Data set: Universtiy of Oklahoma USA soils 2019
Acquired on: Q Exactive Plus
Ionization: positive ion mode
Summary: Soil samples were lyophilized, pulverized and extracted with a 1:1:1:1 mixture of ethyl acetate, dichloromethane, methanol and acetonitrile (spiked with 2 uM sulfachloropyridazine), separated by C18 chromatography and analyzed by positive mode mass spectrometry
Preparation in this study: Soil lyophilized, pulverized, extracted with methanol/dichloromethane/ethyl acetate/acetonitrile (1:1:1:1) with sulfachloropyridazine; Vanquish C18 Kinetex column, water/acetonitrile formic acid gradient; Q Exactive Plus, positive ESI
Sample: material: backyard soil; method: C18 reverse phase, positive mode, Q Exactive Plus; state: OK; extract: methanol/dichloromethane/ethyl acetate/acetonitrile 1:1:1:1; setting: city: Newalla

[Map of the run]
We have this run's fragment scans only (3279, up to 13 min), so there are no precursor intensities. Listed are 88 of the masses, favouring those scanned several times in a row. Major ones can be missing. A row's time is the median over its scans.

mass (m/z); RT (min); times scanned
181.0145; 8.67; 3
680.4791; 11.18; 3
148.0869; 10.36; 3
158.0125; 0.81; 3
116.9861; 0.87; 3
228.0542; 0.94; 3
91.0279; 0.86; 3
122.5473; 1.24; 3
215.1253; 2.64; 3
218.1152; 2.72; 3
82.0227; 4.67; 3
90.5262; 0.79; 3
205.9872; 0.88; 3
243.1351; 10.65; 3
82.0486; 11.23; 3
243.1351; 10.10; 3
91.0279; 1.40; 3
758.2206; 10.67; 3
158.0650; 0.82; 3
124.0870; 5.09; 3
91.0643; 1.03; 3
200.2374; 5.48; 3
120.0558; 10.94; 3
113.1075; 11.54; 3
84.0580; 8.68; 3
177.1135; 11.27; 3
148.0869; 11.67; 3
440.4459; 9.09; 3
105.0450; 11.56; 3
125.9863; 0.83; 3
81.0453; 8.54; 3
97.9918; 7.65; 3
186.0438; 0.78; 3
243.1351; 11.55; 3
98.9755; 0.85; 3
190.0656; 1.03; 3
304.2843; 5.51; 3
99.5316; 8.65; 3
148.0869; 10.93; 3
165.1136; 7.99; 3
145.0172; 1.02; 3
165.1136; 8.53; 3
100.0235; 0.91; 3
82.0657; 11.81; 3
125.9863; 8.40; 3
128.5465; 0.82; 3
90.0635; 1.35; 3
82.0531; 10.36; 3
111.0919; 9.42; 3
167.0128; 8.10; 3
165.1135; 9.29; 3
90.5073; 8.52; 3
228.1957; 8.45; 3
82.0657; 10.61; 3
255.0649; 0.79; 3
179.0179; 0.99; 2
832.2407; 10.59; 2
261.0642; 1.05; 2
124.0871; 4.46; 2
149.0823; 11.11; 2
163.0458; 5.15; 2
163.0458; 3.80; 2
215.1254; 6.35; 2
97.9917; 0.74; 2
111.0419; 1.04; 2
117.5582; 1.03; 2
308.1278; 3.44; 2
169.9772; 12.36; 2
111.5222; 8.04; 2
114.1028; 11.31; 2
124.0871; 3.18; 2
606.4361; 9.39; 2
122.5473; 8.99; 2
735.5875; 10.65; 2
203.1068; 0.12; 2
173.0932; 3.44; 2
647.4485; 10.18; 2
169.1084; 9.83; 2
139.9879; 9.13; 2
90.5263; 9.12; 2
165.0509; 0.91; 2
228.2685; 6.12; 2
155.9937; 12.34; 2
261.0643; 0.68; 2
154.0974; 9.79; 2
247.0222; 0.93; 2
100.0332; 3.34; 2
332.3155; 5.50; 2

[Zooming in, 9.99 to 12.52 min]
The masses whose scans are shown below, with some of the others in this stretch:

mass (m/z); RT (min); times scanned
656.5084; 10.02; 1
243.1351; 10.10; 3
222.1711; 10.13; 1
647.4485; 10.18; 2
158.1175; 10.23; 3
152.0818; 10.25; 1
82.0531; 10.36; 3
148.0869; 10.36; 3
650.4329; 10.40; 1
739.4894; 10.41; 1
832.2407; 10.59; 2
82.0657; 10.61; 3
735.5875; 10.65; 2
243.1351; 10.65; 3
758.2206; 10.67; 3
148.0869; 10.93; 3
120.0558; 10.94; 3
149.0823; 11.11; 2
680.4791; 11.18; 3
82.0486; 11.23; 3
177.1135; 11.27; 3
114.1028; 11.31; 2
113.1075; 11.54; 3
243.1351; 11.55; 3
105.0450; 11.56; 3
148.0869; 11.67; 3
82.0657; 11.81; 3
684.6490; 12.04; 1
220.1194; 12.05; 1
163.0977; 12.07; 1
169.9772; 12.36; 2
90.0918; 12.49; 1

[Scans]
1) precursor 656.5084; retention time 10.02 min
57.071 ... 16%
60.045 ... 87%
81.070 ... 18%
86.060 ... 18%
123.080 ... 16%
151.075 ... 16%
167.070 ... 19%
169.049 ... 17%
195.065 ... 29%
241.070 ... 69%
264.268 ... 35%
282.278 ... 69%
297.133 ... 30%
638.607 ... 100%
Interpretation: HexCer 18:1;O2/13:1, C37H69NO8, [M+H]+; hexosylceramide by its class-specific fragments.

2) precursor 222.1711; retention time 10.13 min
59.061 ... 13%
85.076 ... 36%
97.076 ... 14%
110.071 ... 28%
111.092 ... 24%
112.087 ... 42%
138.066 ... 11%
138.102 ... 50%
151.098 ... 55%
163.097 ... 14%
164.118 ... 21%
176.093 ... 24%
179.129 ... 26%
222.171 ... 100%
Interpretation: Losses from the precursor: C3H9N to 163.097. Tentative composition C11H20N5+. This spectrum alone may not be enough to confirm it.

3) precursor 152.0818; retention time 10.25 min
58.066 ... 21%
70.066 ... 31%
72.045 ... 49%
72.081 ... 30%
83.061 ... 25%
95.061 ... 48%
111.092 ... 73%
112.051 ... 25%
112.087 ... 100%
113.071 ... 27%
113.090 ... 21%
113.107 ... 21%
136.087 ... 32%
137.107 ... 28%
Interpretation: Tentative composition C7H10N3O+.

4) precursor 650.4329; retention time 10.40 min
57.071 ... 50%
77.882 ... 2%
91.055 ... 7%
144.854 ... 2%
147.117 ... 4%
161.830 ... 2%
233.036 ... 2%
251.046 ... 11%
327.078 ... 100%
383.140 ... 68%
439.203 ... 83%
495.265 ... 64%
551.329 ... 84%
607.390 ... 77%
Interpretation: Small ions: 91.055 C7H7+, 57.071 C4H9+. Candidate ion formulas, none certain: C40H61NO4P+ 0.08. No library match.

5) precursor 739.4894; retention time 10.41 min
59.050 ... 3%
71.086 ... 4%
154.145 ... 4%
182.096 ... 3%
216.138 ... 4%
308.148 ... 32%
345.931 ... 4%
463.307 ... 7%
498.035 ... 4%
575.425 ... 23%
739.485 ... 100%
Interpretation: Small ions: 71.086 C5H11+, 59.050 C3H7O+. No confident formula. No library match.

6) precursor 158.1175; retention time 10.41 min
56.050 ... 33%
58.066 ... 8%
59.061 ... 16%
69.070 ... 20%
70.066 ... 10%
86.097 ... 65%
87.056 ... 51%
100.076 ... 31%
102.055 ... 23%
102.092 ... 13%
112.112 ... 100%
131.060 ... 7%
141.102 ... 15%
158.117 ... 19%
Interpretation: Losses from the precursor: CH2O2 to 112.112, C4H8 to 102.055. Ion C8H16NO2+, likely [M+H]+ of C8H15NO2; structure open.
Structure candidates for C8H15NO2 [M+H]+, most likely first: 2-(ethenylamino)-4-methylpentanoic acid, C=CNC(CC(C)C)C(=O)O: 12% | 2-methyl-4-(2-methylpropyl)-1,3-oxazolidin-5-one, CC(C)CC1NC(C)OC1=O: 4% | not listed: 84%

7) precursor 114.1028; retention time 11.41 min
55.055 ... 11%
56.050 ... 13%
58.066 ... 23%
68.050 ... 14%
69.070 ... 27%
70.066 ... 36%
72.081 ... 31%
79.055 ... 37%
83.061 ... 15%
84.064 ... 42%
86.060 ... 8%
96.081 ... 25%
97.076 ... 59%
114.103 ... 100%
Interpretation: Losses from the precursor: NH3 to 97.076, CH5N to 83.061. Tentative composition C5H12N3+.

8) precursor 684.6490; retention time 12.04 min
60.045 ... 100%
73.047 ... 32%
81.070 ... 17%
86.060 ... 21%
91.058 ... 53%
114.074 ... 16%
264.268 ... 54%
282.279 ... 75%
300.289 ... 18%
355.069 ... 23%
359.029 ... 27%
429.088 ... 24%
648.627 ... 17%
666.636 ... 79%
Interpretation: Losses from the precursor: 2 H2O to 648.627. Ion C42H86NO5+, likely [M+H]+ of C42H85NO5; structure open.

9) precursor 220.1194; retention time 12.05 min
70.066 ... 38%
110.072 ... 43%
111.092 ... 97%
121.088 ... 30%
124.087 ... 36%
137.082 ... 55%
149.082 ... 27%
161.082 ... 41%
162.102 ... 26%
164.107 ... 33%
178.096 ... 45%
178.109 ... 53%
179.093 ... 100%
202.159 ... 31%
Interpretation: Losses from the precursor: C2H2O to 178.109. Tentative composition C10H14N5O+.

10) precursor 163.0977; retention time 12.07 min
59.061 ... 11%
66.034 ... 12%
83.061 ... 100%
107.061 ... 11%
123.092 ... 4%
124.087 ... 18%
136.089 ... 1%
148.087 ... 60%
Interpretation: Composition C8H11N4+; not identified further.

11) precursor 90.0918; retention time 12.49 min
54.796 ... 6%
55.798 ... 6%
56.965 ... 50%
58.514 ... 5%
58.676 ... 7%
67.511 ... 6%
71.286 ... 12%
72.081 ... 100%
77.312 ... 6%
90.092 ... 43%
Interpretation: Losses from the precursor: H2O to 72.081. Tentatively Dimethylethanolamine, CN(C)CCO or a related isomer (C4H11NO, [M+H]+). Likely class: Organonitrogen compounds.
Structure candidates for C4H11NO [M+H]+, most likely first: Dimethylethanolamine, CN(C)CCO: 49% | not listed: 51%

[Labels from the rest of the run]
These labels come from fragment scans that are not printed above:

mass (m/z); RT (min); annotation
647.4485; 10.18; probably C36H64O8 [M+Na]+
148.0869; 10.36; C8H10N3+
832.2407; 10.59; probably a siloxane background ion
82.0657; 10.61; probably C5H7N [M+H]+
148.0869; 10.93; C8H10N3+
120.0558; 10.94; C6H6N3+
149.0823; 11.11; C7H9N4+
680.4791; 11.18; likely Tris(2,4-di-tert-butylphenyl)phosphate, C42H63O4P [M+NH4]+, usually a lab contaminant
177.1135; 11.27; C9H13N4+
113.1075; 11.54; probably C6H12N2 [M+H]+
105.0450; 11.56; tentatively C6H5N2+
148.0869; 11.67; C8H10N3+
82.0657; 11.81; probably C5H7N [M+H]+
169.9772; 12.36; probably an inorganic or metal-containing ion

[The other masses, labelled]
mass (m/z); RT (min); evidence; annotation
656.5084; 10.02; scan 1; HexCer 18:1;O2/13:1, C37H69NO8 [M+H]+
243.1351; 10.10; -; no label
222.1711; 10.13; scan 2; tentatively C11H20N5+
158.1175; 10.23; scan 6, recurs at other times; probably C8H15NO2 [M+H]+ (perhaps background, or a peak's tail)
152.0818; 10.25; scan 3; tentatively C7H10N3O+
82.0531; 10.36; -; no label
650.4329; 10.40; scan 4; no label
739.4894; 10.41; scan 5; no label
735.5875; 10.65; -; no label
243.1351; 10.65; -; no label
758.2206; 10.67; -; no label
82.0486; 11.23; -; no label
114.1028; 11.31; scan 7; tentatively C5H12N3+
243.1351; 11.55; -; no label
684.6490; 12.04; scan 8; probably C42H85NO5 [M+H]+
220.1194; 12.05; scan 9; tentatively C10H14N5O+
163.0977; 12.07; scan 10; C8H11N4+
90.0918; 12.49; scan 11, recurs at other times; tentatively Dimethylethanolamine or an isomer, C4H11NO [M+H]+ (perhaps background, or a peak's tail)